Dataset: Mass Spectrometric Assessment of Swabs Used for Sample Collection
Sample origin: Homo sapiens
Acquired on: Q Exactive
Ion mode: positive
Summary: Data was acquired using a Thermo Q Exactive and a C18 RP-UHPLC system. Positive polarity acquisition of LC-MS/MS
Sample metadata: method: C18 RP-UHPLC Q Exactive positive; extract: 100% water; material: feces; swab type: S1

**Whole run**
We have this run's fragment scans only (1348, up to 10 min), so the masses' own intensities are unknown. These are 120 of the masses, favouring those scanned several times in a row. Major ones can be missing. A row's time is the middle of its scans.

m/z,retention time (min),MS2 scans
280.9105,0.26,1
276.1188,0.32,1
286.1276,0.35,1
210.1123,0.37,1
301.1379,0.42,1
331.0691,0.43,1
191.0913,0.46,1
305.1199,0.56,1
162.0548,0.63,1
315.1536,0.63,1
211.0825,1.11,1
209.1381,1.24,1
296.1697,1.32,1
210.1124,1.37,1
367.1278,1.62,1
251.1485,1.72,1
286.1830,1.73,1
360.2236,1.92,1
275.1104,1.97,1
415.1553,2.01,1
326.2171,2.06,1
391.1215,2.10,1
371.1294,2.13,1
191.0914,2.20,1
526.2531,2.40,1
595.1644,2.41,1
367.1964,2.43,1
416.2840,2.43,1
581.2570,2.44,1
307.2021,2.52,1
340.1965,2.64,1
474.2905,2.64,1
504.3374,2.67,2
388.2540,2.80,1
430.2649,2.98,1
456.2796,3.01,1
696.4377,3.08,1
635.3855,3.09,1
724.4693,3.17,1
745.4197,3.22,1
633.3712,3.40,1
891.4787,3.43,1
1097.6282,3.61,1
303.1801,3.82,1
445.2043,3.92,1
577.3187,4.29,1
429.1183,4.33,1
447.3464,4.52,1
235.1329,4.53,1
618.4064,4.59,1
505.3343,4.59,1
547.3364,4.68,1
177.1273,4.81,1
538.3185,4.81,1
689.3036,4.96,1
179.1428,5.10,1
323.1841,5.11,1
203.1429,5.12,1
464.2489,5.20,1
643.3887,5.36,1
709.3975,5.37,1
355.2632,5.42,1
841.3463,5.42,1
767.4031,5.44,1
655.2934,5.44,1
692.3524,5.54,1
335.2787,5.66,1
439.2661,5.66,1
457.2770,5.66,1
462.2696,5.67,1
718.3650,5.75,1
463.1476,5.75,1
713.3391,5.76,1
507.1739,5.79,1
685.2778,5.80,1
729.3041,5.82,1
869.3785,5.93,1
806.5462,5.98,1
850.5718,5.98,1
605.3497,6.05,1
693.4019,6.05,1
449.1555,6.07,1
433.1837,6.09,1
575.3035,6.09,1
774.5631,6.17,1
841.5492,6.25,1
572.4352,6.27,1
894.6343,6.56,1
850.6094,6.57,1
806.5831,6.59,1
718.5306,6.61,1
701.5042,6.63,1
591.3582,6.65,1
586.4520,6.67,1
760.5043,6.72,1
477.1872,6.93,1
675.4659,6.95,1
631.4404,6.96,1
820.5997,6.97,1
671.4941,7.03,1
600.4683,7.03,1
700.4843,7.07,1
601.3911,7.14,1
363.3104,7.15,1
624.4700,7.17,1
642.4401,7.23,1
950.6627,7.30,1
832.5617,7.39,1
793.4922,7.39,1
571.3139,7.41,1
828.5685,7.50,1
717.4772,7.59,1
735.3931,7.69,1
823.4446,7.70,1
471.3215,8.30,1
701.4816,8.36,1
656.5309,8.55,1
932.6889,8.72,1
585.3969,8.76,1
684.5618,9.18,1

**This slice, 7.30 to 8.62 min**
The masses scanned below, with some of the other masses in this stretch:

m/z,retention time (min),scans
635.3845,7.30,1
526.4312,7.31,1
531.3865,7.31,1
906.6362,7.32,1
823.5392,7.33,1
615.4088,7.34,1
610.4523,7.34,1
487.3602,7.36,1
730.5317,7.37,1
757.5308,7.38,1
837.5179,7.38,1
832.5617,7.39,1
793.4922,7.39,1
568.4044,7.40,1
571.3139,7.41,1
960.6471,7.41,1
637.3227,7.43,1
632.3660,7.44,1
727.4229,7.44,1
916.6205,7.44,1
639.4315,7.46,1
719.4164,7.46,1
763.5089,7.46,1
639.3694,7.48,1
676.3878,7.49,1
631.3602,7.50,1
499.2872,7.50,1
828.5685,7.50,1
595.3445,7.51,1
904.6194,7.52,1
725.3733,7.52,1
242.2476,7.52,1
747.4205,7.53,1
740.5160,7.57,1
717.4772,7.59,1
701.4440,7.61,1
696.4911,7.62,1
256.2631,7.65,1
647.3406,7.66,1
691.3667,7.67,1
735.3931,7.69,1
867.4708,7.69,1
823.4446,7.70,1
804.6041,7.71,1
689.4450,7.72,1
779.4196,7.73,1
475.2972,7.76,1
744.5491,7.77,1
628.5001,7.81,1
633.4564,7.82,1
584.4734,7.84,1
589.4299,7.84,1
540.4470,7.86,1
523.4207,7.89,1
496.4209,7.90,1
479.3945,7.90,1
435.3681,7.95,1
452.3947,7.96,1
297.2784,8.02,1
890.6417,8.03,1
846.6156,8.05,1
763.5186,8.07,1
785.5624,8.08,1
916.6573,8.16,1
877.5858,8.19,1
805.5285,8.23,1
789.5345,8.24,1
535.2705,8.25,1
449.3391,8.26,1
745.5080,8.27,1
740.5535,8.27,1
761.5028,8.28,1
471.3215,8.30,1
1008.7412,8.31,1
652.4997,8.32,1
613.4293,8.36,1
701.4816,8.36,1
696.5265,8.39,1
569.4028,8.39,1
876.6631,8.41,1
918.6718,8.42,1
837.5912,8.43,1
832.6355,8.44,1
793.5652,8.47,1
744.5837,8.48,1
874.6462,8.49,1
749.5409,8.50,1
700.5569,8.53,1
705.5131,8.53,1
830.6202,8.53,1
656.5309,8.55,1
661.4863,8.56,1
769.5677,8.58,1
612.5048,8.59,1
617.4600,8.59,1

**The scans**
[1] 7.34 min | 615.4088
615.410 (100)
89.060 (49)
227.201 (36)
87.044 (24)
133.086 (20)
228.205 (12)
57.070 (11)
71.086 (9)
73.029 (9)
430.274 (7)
Tentative composition C31H60NaO10+.
Fragment ions: 615.410 C31H60NaO10+ precursor; 227.201 C14H27O2+; 89.060 C4H9O2+; 87.044 C4H7O2+; 73.029 C3H5O2+; 71.086 C5H11+; 57.070 C4H9+

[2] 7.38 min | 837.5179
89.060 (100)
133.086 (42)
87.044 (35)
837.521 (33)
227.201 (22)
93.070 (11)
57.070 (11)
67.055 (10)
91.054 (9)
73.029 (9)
Ion C40H78NaO16+, likely [M+Na]+ of C40H78O16; structure open. This ion alone may not settle the call.
Fragment ions: 837.521 C40H78NaO16+ precursor; 227.201 C14H27O2+; 93.070 C7H9+; 91.054 C7H7+; 89.060 C4H9O2+; 87.044 C4H7O2+; 73.029 C3H5O2+; 67.055 C5H7+; 57.070 C4H9+

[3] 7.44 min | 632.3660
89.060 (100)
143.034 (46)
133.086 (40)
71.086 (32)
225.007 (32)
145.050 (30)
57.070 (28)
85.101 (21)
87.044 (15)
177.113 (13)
Low-mass fragments fit 145.050 C6H9O4+, 143.034 C6H7O4+, 89.060 C4H9O2+, 87.044 C4H7O2+, 85.101 C6H13+, 71.086 C5H11+, 57.070 C4H9+.

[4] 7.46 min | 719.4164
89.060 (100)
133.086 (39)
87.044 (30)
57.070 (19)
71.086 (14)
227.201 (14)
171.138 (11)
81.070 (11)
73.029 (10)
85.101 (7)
Tentative formulas, best first: C43H59O9+, score 0.18. Low-mass fragments fit 171.138 C10H19O2+, 89.060 C4H9O2+, 87.044 C4H7O2+, 85.101 C6H13+, 81.070 C6H9+, 73.029 C3H5O2+, 71.086 C5H11+, 57.070 C4H9+.

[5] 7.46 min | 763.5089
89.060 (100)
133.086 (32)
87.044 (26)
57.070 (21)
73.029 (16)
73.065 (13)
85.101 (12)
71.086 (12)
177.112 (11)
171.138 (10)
Low-mass fragments fit 171.138 C10H19O2+, 89.060 C4H9O2+, 87.044 C4H7O2+, 85.101 C6H13+, 73.065 C4H9O+, 73.029 C3H5O2+, 71.086 C5H11+.

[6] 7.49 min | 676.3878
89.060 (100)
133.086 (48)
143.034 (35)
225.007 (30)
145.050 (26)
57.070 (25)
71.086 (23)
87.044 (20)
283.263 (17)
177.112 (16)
Low-mass fragments fit 145.050 C6H9O4+, 143.034 C6H7O4+, 89.060 C4H9O2+, 87.044 C4H7O2+, 71.086 C5H11+, 57.070 C4H9+.

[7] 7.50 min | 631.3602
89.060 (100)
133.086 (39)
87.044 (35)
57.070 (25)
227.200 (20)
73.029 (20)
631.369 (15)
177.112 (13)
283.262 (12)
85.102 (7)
Low-mass fragments fit 89.060 C4H9O2+, 87.044 C4H7O2+, 85.102 C6H13+, 73.029 C3H5O2+, 57.070 C4H9+.

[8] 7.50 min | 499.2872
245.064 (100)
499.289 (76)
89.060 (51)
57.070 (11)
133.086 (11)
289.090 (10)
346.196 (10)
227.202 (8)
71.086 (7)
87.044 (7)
Tentative formulas, best first: C24H44NaO9+, score 0.48. Low-mass fragments fit 89.060 C4H9O2+, 87.044 C4H7O2+, 71.086 C5H11+.

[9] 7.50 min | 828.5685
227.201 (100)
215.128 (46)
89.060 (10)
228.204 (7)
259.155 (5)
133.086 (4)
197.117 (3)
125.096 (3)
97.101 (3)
Ion C41H82NO15+, likely [M+NH4]+ of C41H78O15; structure open.
Fragment ions: 259.155 C13H23O5+; 227.201 C14H27O2+; 215.128 C11H19O4+; 89.060 C4H9O2+
Ranked candidates for C41H78O15 [M+NH4]+: CCCCCCCCCCCC(=O)OCCOCCOCCOCCOCCOCCOCCOCCOCCOCCOC(=O)CCCCCCCC(=O)O (in silico) 0.15; other 0.85

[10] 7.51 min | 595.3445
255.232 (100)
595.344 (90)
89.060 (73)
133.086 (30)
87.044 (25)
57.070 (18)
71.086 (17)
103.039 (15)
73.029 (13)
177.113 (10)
Tentative formulas, best first: C30H52NaO10+, score 0.10. Low-mass fragments fit 103.039 C4H7O3+, 89.060 C4H9O2+, 87.044 C4H7O2+, 73.029 C3H5O2+, 71.086 C5H11+, 57.070 C4H9+.

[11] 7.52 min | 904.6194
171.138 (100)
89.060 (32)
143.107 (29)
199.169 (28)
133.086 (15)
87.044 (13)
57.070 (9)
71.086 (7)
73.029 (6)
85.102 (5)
Ion C44H90NO17+, likely [M+NH4]+ of C44H86O17; structure open.
Fragment ions: 199.169 C12H23O2+; 171.138 C10H19O2+; 143.107 C8H15O2+; 89.060 C4H9O2+; 87.044 C4H7O2+; 85.102 C6H13+; 73.029 C3H5O2+; 71.086 C5H11+; 57.070 C4H9+

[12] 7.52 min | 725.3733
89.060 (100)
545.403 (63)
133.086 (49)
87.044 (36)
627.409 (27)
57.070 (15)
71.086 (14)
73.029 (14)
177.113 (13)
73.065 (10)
Low-mass fragments fit 89.060 C4H9O2+, 87.044 C4H7O2+, 73.065 C4H9O+, 73.029 C3H5O2+, 71.086 C5H11+, 57.070 C4H9+.

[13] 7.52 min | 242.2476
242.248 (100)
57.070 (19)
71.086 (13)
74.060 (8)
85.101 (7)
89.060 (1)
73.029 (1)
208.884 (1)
Ion C15H32NO+, likely [M+H]+ of C15H31NO; structure open.
Fragment ions: 242.248 C15H32NO+ precursor; 85.101 C6H13+; 74.060 C3H8NO+; 71.086 C5H11+; 57.070 C4H9+

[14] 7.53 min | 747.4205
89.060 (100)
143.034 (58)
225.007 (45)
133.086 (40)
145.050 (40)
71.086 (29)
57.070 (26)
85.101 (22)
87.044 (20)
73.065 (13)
Low-mass fragments fit 145.050 C6H9O4+, 143.034 C6H7O4+, 89.060 C4H9O2+, 87.044 C4H7O2+, 85.101 C6H13+, 73.065 C4H9O+, 71.086 C5H11+.

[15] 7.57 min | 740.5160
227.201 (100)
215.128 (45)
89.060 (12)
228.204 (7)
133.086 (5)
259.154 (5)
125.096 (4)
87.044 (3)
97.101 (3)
Ion C37H74NO13+, likely [M+NH4]+ of C37H70O13; structure open. Class: Fatty Acyls.
Fragment ions: 259.154 C13H23O5+; 227.201 C14H27O2+; 215.128 C11H19O4+; 89.060 C4H9O2+
Ranked candidates for C37H70O13 [M+NH4]+: CCCCCCCCCCCC(=O)OCCOCCOCCOCCOCCOCCOCCOCCOC(=O)CCCCCCCC(=O)O (in silico) 0.15; C#CCOCCOCCOCCOCCOCCOCCOCCOCCOCCOCCOCCOC(=O)CCCCCCCCCCC 0.03; other 0.82

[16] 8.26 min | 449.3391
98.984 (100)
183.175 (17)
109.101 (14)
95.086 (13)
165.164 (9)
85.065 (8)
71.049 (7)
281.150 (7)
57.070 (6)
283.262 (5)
The ion is C29H46NaO2+. This ion alone may not settle the call.
Fragment ions: 183.175 C12H23O+; 165.164 C12H21+; 109.101 C8H13+; 95.086 C7H11+; 85.065 C5H9O+; 71.049 C4H7O+; 57.070 C4H9+

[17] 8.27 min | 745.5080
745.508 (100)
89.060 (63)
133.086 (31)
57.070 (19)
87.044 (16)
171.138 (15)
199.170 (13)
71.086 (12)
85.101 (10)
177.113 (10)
Ion C38H74NaO12+, likely [M+Na]+ of C38H74O12; structure open. This ion alone may not settle the call.
Fragment ions: 745.508 C38H74NaO12+ precursor; 199.170 C12H23O2+; 171.138 C10H19O2+; 89.060 C4H9O2+; 87.044 C4H7O2+; 85.101 C6H13+; 71.086 C5H11+; 57.070 C4H9+

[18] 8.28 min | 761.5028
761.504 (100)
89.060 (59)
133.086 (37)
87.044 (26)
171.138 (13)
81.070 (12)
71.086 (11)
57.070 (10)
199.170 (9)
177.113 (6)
Ion C38H74NaO13+, likely [M+Na]+ of C38H74O13; structure open. This ion alone may not settle the call.
Fragment ions: 761.504 C38H74NaO13+ precursor; 199.170 C12H23O2+; 171.138 C10H19O2+; 89.060 C4H9O2+; 87.044 C4H7O2+; 81.070 C6H9+; 71.086 C5H11+; 57.070 C4H9+

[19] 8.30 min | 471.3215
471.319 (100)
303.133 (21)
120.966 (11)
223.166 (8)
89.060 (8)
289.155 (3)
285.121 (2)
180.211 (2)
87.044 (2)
Low-mass fragments fit 89.060 C4H9O2+, 87.044 C4H7O2+.

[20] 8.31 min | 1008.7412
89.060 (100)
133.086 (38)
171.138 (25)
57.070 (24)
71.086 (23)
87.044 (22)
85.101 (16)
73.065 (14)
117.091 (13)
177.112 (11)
Tentatively CCCCCCCCCCCCCCCCOCCOCCOCCOCCOCCOCCOCCOCCOCCOCCOCCOCCOCCOCCOCCOCCOCCO or a related isomer (C50H102O18, [M+NH4]+).
Fragment ions: 171.138 C10H19O2+; 117.091 C6H13O2+; 89.060 C4H9O2+; 87.044 C4H7O2+; 85.101 C6H13+; 73.065 C4H9O+; 71.086 C5H11+; 57.070 C4H9+

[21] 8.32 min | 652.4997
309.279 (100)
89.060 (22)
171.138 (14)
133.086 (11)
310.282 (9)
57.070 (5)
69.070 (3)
Tentatively CCCCCCCCC=CCCCCCCCC(=O)OCCOCCOCCOCCOCCOCCOCCOCCO or a related isomer (C34H66O10, [M+NH4]+). Class: Fatty Acyls.
Fragment ions: 309.279 C20H37O2+; 171.138 C10H19O2+; 57.070 C4H9+

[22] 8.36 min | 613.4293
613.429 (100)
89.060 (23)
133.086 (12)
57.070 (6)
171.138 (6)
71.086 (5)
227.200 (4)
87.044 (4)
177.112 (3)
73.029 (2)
Tentative composition C32H62NaO9+. This ion alone may not settle the call.
Fragment ions: 613.429 C32H62NaO9+ precursor; 227.200 C14H27O2+; 171.138 C10H19O2+; 87.044 C4H7O2+; 73.029 C3H5O2+; 71.086 C5H11+; 57.070 C4H9+

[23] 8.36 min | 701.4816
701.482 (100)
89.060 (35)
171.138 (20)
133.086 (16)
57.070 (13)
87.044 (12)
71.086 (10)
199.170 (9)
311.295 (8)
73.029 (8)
Tentatively CCCCCCCCC=CCCCCCCCC(=O)OCCOCCOCCOCCOCCOCCOCCOCCOCCO or a related isomer (C36H70O11, [M+Na]+). This ion alone may not settle the call.
Fragment ions: 701.482 C36H70NaO11+ precursor; 311.295 C20H39O2+; 199.170 C12H23O2+; 171.138 C10H19O2+; 89.060 C4H9O2+; 87.044 C4H7O2+; 73.029 C3H5O2+; 71.086 C5H11+; 57.070 C4H9+

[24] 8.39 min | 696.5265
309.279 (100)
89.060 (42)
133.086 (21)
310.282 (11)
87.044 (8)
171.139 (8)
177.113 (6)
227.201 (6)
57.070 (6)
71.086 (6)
Elutes with scan 23, and the two masses fit one molecule, C36H70O11, as [M+Na]+ there and [M+NH4]+ here. Tentatively CCCCCCCCC=CCCCCCCCC(=O)OCCOCCOCCOCCOCCOCCOCCOCCOCCO or a related isomer (C36H70O11, [M+NH4]+). Class: Fatty Acyls.
Fragment ions: 309.279 C20H37O2+; 227.201 C14H27O2+; 171.139 C10H19O2+; 89.060 C4H9O2+; 87.044 C4H7O2+; 71.086 C5H11+; 57.070 C4H9+

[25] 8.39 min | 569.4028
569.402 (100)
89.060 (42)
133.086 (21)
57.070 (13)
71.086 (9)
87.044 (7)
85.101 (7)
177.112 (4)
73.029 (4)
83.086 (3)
Ion C30H58NaO8+, likely [M+Na]+ of C30H58O8; structure open. This ion alone may not settle the call.
Fragment ions: 569.402 C30H58NaO8+ precursor; 87.044 C4H7O2+; 85.101 C6H13+; 83.086 C6H11+; 73.029 C3H5O2+; 71.086 C5H11+; 57.070 C4H9+

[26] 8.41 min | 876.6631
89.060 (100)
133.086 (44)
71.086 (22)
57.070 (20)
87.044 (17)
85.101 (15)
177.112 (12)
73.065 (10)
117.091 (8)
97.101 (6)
Tentatively CCCCCCCCCCCCCCCCOCCOCCOCCOCCOCCOCCOCCOCCOCCOCCOCCOCCOCCOCCO or a related isomer (C44H90O15, [M+NH4]+). Class: Organooxygen compounds.
Fragment ions: 117.091 C6H13O2+; 97.101 C7H13+; 89.060 C4H9O2+; 87.044 C4H7O2+; 85.101 C6H13+; 73.065 C4H9O+; 71.086 C5H11+; 57.070 C4H9+

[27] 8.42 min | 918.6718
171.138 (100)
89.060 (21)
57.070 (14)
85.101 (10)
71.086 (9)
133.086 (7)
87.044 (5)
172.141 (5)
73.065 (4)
Low-mass fragments fit 171.138 C10H19O2+, 89.060 C4H9O2+, 87.044 C4H7O2+, 85.101 C6H13+, 71.086 C5H11+, 57.070 C4H9+.

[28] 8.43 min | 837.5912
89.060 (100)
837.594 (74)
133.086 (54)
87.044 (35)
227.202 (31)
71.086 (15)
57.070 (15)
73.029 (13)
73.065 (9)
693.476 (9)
Tentatively CCCCCCCCCCCCCCCCOCCOCCOCCOCCOCCOCCOCCOCCOCCOCCOCCOCCOCCO or a related isomer (C42H86O14, [M+Na]+). Class: Organooxygen compounds. This ion alone may not settle the call.
Fragment ions: 837.594 C42H86NaO14+ precursor; 693.476 C34H70NaO12+; 227.202 C14H27O2+; 89.060 C4H9O2+; 87.044 C4H7O2+; 73.065 C4H9O+; 73.029 C3H5O2+; 71.086 C5H11+; 57.070 C4H9+

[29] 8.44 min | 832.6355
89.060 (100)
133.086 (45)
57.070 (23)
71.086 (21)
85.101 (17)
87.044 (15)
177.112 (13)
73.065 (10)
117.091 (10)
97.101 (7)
Comes out with scan 28, and the two masses fit one molecule, C42H86O14, as [M+Na]+ there and [M+NH4]+ here. Tentatively CCCCCCCCCCCCCCCCOCCOCCOCCOCCOCCOCCOCCOCCOCCOCCOCCOCCOCCO or a related isomer (C42H86O14, [M+NH4]+). Class: Organooxygen compounds.
Fragment ions: 117.091 C6H13O2+; 97.101 C7H13+; 89.060 C4H9O2+; 87.044 C4H7O2+; 85.101 C6H13+; 73.065 C4H9O+; 71.086 C5H11+; 57.070 C4H9+

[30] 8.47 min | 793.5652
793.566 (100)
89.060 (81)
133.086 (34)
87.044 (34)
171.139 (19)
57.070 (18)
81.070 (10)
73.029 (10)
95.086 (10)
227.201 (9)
Ion C40H82NaO13+, likely [M+Na]+ of C40H82O13; structure open. Class: Organooxygen compounds. This ion alone may not settle the call.
Fragment ions: 793.566 C40H82NaO13+ precursor; 227.201 C14H27O2+; 171.139 C10H19O2+; 95.086 C7H11+; 89.060 C4H9O2+; 87.044 C4H7O2+; 81.070 C6H9+; 73.029 C3H5O2+; 57.070 C4H9+

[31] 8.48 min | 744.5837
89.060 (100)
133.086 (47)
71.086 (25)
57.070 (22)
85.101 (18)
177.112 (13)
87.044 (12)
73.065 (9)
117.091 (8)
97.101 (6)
Ion C38H82NO12+, likely [M+NH4]+ of C38H78O12; structure open. Class: Organooxygen compounds.
Fragment ions: 117.091 C6H13O2+; 97.101 C7H13+; 89.060 C4H9O2+; 87.044 C4H7O2+; 85.101 C6H13+; 73.065 C4H9O+; 71.086 C5H11+; 57.070 C4H9+
Ranked candidates for C38H78O12 [M+NH4]+: CCCCCCCCCCCCCCCCOCCOCCOCCOCCOCCOCCOCCOCCOCCOCCOCCO 0.44; other 0.56

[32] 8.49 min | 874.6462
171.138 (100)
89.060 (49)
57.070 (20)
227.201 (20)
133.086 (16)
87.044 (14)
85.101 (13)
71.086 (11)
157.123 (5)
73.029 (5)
Tentative composition C44H92NO15+. This ion alone may not settle the call.
Fragment ions: 227.201 C14H27O2+; 171.138 C10H19O2+; 157.123 C9H17O2+; 89.060 C4H9O2+; 87.044 C4H7O2+; 85.101 C6H13+; 73.029 C3H5O2+; 71.086 C5H11+; 57.070 C4H9+

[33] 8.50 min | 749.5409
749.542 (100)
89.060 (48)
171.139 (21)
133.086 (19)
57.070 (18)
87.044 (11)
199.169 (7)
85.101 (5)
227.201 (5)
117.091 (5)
Appears at about the same time as scan 31, and the two masses fit one molecule, C38H78O12, as [M+NH4]+ there and [M+Na]+ here. The ion is then C38H78NaO12+.
Fragment ions: 749.542 C38H78NaO12+ precursor; 227.201 C14H27O2+; 199.169 C12H23O2+; 171.139 C10H19O2+; 117.091 C6H13O2+; 89.060 C4H9O2+; 87.044 C4H7O2+; 85.101 C6H13+; 57.070 C4H9+

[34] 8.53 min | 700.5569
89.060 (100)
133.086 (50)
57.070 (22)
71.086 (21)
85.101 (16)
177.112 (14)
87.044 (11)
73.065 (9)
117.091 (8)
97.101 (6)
Tentatively CCCCCCCCCCCCCCCCOCCOCCOCCOCCOCCOCCOCCOCCOCCOCCO or a related isomer (C36H74O11, [M+NH4]+). Class: Organooxygen compounds.
Fragment ions: 117.091 C6H13O2+; 97.101 C7H13+; 89.060 C4H9O2+; 87.044 C4H7O2+; 85.101 C6H13+; 73.065 C4H9O+; 71.086 C5H11+; 57.070 C4H9+

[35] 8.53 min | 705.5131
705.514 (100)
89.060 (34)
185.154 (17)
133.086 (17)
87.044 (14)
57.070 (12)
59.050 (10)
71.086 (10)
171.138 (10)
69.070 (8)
Appears at about the same time as scan 34, and the two masses fit one molecule, C36H74O11, as [M+NH4]+ there and [M+Na]+ here. Tentatively CCCCCCCCCCCCCCCCOCCOCCOCCOCCOCCOCCOCCOCCOCCOCCO or a related isomer (C36H74O11, [M+Na]+). This ion alone may not settle the call.
Fragment ions: 705.514 C36H74NaO11+ precursor; 185.154 C11H21O2+; 171.138 C10H19O2+; 89.060 C4H9O2+; 87.044 C4H7O2+; 71.086 C5H11+; 69.070 C5H9+; 59.050 C3H7O+; 57.070 C4H9+

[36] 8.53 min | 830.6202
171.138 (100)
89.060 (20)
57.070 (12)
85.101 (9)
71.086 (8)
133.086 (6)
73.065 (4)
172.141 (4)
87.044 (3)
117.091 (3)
Ion C42H88NO14+, likely [M+NH4]+ of C42H84O14; structure open. Class: Fatty Acyls.
Fragment ions: 171.138 C10H19O2+; 89.060 C4H9O2+; 85.101 C6H13+; 73.065 C4H9O+; 71.086 C5H11+; 57.070 C4H9+
Ranked candidates for C42H84O14 [M+NH4]+: CCCCCCCCCCOCCOCCOCCOCCOCCOCCOCCOCCOCCOCCOCCOCCOC(=O)CCCCCCC 0.47; CCCCCCCCCCOCCOCCOCCOCCOCCOCCOCCOCCOCCOCCOCCOCCOC(=O)C(CC)CCCC 0.03; other 0.50

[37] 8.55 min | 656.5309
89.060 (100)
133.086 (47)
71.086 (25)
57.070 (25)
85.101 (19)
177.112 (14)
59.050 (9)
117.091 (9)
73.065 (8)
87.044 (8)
[M+NH4]+ of C34H70O10; probably CCCCCCCCCCCCCCCCOCCOCCOCCOCCOCCOCCOCCOCCOCCO or a near isomer. Class: Organooxygen compounds.
Fragment ions: 117.091 C6H13O2+; 87.044 C4H7O2+; 85.101 C6H13+; 73.065 C4H9O+; 71.086 C5H11+; 59.050 C3H7O+; 57.070 C4H9+

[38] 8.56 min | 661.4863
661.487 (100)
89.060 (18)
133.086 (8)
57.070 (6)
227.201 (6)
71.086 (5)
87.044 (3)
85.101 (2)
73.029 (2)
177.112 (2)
Comes out with scan 37, and together they fit one molecule, C34H70O10, as [M+NH4]+ there and [M+Na]+ here. So this ion is probably C34H70NaO10+.
Fragment ions: 661.487 C34H70NaO10+ precursor; 227.201 C14H27O2+; 87.044 C4H7O2+; 85.101 C6H13+; 73.029 C3H5O2+; 71.086 C5H11+; 57.070 C4H9+

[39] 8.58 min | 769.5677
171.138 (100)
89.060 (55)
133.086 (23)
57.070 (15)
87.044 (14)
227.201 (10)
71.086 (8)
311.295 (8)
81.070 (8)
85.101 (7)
Tentatively CCCCCCCCCCCCCCCCCC(=O)OCCOCCOCCOCCOCCOCCOCCOCCOCCOCCOCCO or a related isomer (C40H80O13, [M+H]+). This scan alone may not settle the call.
Fragment ions: 311.295 C20H39O2+; 227.201 C14H27O2+; 171.138 C10H19O2+; 89.060 C4H9O2+; 87.044 C4H7O2+; 85.101 C6H13+; 81.070 C6H9+; 71.086 C5H11+; 57.070 C4H9+

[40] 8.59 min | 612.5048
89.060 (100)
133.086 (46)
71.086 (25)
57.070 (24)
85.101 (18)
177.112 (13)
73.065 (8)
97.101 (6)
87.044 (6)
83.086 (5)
Tentatively CCCCCCCCCCCCOCCOCCOCCOCCOCCOCCOCCOCCOCCCC or a related isomer (C32H66O9, [M+NH4]+). Class: Organooxygen compounds.
Fragment ions: 97.101 C7H13+; 87.044 C4H7O2+; 85.101 C6H13+; 83.086 C6H11+; 73.065 C4H9O+; 71.086 C5H11+; 57.070 C4H9+

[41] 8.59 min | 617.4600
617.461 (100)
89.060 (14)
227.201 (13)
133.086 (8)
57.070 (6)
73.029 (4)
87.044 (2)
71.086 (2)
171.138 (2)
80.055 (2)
Appears at about the same time as scan 40, and the two masses fit one molecule, C32H66O9, as [M+NH4]+ there and [M+Na]+ here. So this ion is probably C32H66NaO9+.
Fragment ions: 617.461 C32H66NaO9+ precursor; 227.201 C14H27O2+; 171.138 C10H19O2+; 87.044 C4H7O2+; 73.029 C3H5O2+; 71.086 C5H11+; 57.070 C4H9+

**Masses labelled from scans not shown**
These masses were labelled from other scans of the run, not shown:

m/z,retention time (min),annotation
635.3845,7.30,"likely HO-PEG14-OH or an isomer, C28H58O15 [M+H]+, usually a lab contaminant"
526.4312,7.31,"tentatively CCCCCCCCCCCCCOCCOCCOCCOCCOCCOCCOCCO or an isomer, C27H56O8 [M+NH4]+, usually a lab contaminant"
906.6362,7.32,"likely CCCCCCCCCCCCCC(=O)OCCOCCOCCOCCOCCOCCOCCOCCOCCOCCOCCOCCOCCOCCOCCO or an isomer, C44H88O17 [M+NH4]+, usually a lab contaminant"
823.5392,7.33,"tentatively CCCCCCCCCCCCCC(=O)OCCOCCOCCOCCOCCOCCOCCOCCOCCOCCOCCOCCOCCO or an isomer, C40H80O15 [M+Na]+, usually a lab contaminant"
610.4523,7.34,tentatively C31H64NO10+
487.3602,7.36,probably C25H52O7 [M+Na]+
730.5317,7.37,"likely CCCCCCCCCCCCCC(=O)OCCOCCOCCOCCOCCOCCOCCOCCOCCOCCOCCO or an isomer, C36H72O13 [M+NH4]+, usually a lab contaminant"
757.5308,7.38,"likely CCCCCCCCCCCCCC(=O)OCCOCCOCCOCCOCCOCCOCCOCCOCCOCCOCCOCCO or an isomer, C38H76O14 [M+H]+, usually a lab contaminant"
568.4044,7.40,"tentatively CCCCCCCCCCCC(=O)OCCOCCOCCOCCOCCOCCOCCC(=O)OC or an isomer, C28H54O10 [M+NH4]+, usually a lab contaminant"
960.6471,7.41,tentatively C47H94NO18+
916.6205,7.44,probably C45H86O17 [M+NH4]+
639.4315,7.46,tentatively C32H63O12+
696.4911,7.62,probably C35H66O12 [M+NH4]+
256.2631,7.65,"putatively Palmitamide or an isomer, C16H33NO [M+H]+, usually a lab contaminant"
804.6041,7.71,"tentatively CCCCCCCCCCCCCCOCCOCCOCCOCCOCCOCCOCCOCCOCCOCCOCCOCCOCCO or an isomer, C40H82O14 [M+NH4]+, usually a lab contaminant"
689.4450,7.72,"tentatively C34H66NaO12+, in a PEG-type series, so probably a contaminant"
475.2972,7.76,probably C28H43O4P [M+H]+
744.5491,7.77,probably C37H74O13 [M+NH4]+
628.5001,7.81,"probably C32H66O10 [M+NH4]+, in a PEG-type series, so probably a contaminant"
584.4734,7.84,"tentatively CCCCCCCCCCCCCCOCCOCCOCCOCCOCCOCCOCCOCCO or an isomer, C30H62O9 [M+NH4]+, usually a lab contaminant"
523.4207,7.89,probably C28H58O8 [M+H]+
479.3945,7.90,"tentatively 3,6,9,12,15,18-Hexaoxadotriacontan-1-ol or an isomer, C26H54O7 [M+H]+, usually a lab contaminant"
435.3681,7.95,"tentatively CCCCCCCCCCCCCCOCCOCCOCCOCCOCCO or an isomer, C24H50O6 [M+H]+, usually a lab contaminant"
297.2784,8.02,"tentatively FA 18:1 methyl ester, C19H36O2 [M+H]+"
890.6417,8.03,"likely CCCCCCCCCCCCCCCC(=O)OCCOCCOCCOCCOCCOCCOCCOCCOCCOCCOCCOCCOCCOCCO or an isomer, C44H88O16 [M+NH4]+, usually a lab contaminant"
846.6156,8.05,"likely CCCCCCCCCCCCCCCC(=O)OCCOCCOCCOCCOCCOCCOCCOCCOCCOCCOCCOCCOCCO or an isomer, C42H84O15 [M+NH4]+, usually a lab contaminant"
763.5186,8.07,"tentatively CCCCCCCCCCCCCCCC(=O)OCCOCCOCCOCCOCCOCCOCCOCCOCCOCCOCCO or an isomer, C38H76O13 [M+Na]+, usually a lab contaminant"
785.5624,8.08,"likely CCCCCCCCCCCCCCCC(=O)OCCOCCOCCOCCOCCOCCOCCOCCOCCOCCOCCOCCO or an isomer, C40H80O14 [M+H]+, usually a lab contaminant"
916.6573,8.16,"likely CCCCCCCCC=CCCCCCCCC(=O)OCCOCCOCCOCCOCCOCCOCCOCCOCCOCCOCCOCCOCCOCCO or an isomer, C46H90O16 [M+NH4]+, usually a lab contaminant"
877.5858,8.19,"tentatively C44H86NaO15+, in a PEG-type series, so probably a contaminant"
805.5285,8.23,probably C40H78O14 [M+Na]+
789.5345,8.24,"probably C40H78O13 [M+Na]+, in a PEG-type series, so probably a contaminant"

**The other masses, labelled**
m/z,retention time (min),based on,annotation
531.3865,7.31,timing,"probably [M+Na]+ of the molecule that gives 526.4312 (tentatively CCCCCCCCCCCCCOCCOCCOCCOCCOCCOCCOCCO or an isomer), usually a lab contaminant"
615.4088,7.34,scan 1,tentatively C31H60NaO10+
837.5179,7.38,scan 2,probably C40H78O16 [M+Na]+
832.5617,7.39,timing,probably [M+NH4]+ of the molecule that gives 837.5179 (C40H78O16)
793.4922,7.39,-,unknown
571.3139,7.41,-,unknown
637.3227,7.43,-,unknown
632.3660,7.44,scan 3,unknown
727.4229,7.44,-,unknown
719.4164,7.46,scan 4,unknown
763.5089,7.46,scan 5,unknown
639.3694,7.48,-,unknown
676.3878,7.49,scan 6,unknown
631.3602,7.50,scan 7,unknown
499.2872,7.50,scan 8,unknown
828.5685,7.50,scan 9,probably C41H78O15 [M+NH4]+
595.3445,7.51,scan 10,unknown
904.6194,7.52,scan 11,probably C44H86O17 [M+NH4]+
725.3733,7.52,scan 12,unknown
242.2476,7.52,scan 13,probably C15H31NO [M+H]+
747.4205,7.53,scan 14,unknown
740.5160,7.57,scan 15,probably C37H70O13 [M+NH4]+
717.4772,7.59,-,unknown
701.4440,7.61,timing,probably [M+Na]+ of the molecule that gives 696.4911 (C35H66O12)
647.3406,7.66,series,"likely an ethoxylated polymer, one of a series 44.026 Da apart in neutral mass"
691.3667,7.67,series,"likely an ethoxylated polymer, one of a series 44.026 Da apart in neutral mass"
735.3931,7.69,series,"likely an ethoxylated polymer, one of a series 44.026 Da apart in neutral mass"
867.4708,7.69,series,"likely an ethoxylated polymer, one of a series 44.026 Da apart in neutral mass"
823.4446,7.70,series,"likely an ethoxylated polymer, one of a series 44.026 Da apart in neutral mass"
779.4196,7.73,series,"likely an ethoxylated polymer, one of a series 44.026 Da apart in neutral mass"
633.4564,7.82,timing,"probably [M+Na]+ of the molecule that gives 628.5001 (C32H66O10), in a PEG-type series, so probably a contaminant"
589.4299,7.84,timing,"probably [M+Na]+ of the molecule that gives 584.4734 (tentatively CCCCCCCCCCCCCCOCCOCCOCCOCCOCCOCCOCCOCCO or an isomer), usually a lab contaminant"
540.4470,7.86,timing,probably [M+NH4]+ of the molecule that gives 523.4207 (C28H58O8)
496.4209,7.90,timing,"probably [M+NH4]+ of the molecule that gives 479.3945 (tentatively 3,6,9,12,15,18-Hexaoxadotriacontan-1-ol or an isomer), usually a lab contaminant"
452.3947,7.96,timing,"probably [M+NH4]+ of the molecule that gives 435.3681 (tentatively CCCCCCCCCCCCCCOCCOCCOCCOCCOCCO or an isomer), usually a lab contaminant"
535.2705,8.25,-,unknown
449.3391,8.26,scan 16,probably C29H46NaO2+
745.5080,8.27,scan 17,"probably C38H74O12 [M+Na]+, in a PEG-type series, so probably a contaminant"
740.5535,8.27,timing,"probably [M+NH4]+ of the molecule that gives 745.5080 (C38H74O12), in a PEG-type series, so probably a contaminant"
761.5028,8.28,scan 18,probably C38H74O13 [M+Na]+
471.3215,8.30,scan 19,unknown
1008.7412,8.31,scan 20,"tentatively CCCCCCCCCCCCCCCCOCCOCCOCCOCCOCCOCCOCCOCCOCCOCCOCCOCCOCCOCCOCCOCCOCCO or an isomer, C50H102O18 [M+NH4]+, usually a lab contaminant"
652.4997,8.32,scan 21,"tentatively CCCCCCCCC=CCCCCCCCC(=O)OCCOCCOCCOCCOCCOCCOCCOCCO or an isomer, C34H66O10 [M+NH4]+, usually a lab contaminant"
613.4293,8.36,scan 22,tentatively C32H62NaO9+
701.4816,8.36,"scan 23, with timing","probably [M+Na]+ of the molecule that gives 696.5265 (C36H70O11), usually a lab contaminant"
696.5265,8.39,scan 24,"tentatively CCCCCCCCC=CCCCCCCCC(=O)OCCOCCOCCOCCOCCOCCOCCOCCOCCO or an isomer, C36H70O11 [M+NH4]+, usually a lab contaminant"
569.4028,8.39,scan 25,probably C30H58O8 [M+Na]+
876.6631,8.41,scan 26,"tentatively CCCCCCCCCCCCCCCCOCCOCCOCCOCCOCCOCCOCCOCCOCCOCCOCCOCCOCCOCCO or an isomer, C44H90O15 [M+NH4]+, usually a lab contaminant"
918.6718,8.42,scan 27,unknown
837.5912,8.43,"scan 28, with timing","probably [M+Na]+ of the molecule that gives 832.6355 (C42H86O14), usually a lab contaminant"
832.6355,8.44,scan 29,"tentatively CCCCCCCCCCCCCCCCOCCOCCOCCOCCOCCOCCOCCOCCOCCOCCOCCOCCOCCO or an isomer, C42H86O14 [M+NH4]+, usually a lab contaminant"
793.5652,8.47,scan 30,probably C40H82O13 [M+Na]+
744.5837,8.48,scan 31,probably C38H78O12 [M+NH4]+
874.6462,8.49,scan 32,tentatively C44H92NO15+
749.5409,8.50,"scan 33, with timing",probably [M+Na]+ of the molecule that gives 744.5837 (C38H78O12)
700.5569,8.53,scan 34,"tentatively CCCCCCCCCCCCCCCCOCCOCCOCCOCCOCCOCCOCCOCCOCCOCCO or an isomer, C36H74O11 [M+NH4]+, usually a lab contaminant"
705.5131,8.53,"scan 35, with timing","probably [M+Na]+ of the molecule that gives 700.5569 (C36H74O11), usually a lab contaminant"
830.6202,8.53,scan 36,probably C42H84O14 [M+NH4]+
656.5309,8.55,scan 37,"likely CCCCCCCCCCCCCCCCOCCOCCOCCOCCOCCOCCOCCOCCOCCO or an isomer, C34H70O10 [M+NH4]+, usually a lab contaminant"
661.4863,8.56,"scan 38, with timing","probably [M+Na]+ of the molecule that gives 656.5309 (likely CCCCCCCCCCCCCCCCOCCOCCOCCOCCOCCOCCOCCOCCOCCO or an isomer), usually a lab contaminant"
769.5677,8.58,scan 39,"tentatively CCCCCCCCCCCCCCCCCC(=O)OCCOCCOCCOCCOCCOCCOCCOCCOCCOCCOCCO or an isomer, C40H80O13 [M+H]+, usually a lab contaminant"
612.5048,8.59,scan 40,"tentatively CCCCCCCCCCCCOCCOCCOCCOCCOCCOCCOCCOCCOCCCC or an isomer, C32H66O9 [M+NH4]+, usually a lab contaminant"
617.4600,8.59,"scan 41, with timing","probably [M+Na]+ of the molecule that gives 612.5048 (tentatively CCCCCCCCCCCCOCCOCCOCCOCCOCCOCCOCCOCCOCCCC or an isomer), usually a lab contaminant"

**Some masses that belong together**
- At 7.31 min, 2 masses probably come from one molecule, tentatively CCCCCCCCCCCCCOCCOCCOCCOCCOCCOCCOCCO or an isomer (C27H56O8), usually a lab contaminant: 526.4312 [M+NH4]+ and 531.3865 [M+Na]+.
- At 7.38 min, 2 masses probably come from one molecule, C40H78O16: 837.5179 [M+Na]+ and 832.5617 [M+NH4]+.
- At 7.62 min, 2 masses probably come from one molecule, C35H66O12: 696.4911 [M+NH4]+ and 701.4440 [M+Na]+.
- At 7.81 min, 2 masses probably come from one molecule, C32H66O10, in a PEG-type series, so probably a contaminant: 628.5001 [M+NH4]+ and 633.4564 [M+Na]+.
- At 7.84 min, 2 masses probably come from one molecule, tentatively CCCCCCCCCCCCCCOCCOCCOCCOCCOCCOCCOCCOCCO or an isomer (C30H62O9), usually a lab contaminant: 584.4734 [M+NH4]+ and 589.4299 [M+Na]+.
- At 7.89 min, 2 masses probably come from one molecule, C28H58O8: 523.4207 [M+H]+ and 540.4470 [M+NH4]+.
- At 7.90 min, 2 masses probably come from one molecule, tentatively 3,6,9,12,15,18-Hexaoxadotriacontan-1-ol or an isomer (C26H54O7), usually a lab contaminant: 479.3945 [M+H]+ and 496.4209 [M+NH4]+.
- At 7.95 min, 2 masses probably come from one molecule, tentatively CCCCCCCCCCCCCCOCCOCCOCCOCCOCCO or an isomer (C24H50O6), usually a lab contaminant: 435.3681 [M+H]+ and 452.3947 [M+NH4]+.
- At 8.27 min, 2 masses probably come from one molecule, C38H74O12, in a PEG-type series, so probably a contaminant: 745.5080 [M+Na]+ and 740.5535 [M+NH4]+.
- At 8.39 min, 2 masses probably come from one molecule, tentatively CCCCCCCCC=CCCCCCCCC(=O)OCCOCCOCCOCCOCCOCCOCCOCCOCCO or an isomer (C36H70O11), usually a lab contaminant: 696.5265 [M+NH4]+ and 701.4816 [M+Na]+.
- At 8.44 min, 2 masses probably come from one molecule, tentatively CCCCCCCCCCCCCCCCOCCOCCOCCOCCOCCOCCOCCOCCOCCOCCOCCOCCOCCO or an isomer (C42H86O14), usually a lab contaminant: 832.6355 [M+NH4]+ and 837.5912 [M+Na]+.
- At 8.48 min, 2 masses probably come from one molecule, C38H78O12: 744.5837 [M+NH4]+ and 749.5409 [M+Na]+.
- At 8.53 min, 2 masses probably come from one molecule, tentatively CCCCCCCCCCCCCCCCOCCOCCOCCOCCOCCOCCOCCOCCOCCOCCO or an isomer (C36H74O11), usually a lab contaminant: 700.5569 [M+NH4]+ and 705.5131 [M+Na]+.
- At 8.55 min, 2 masses probably come from one molecule, likely CCCCCCCCCCCCCCCCOCCOCCOCCOCCOCCOCCOCCOCCOCCO or an isomer (C34H70O10), usually a lab contaminant: 656.5309 [M+NH4]+ and 661.4863 [M+Na]+.
- At 8.59 min, 2 masses probably come from one molecule, tentatively CCCCCCCCCCCCOCCOCCOCCOCCOCCOCCOCCOCCOCCCC or an isomer (C32H66O9), usually a lab contaminant: 612.5048 [M+NH4]+ and 617.4600 [M+Na]+.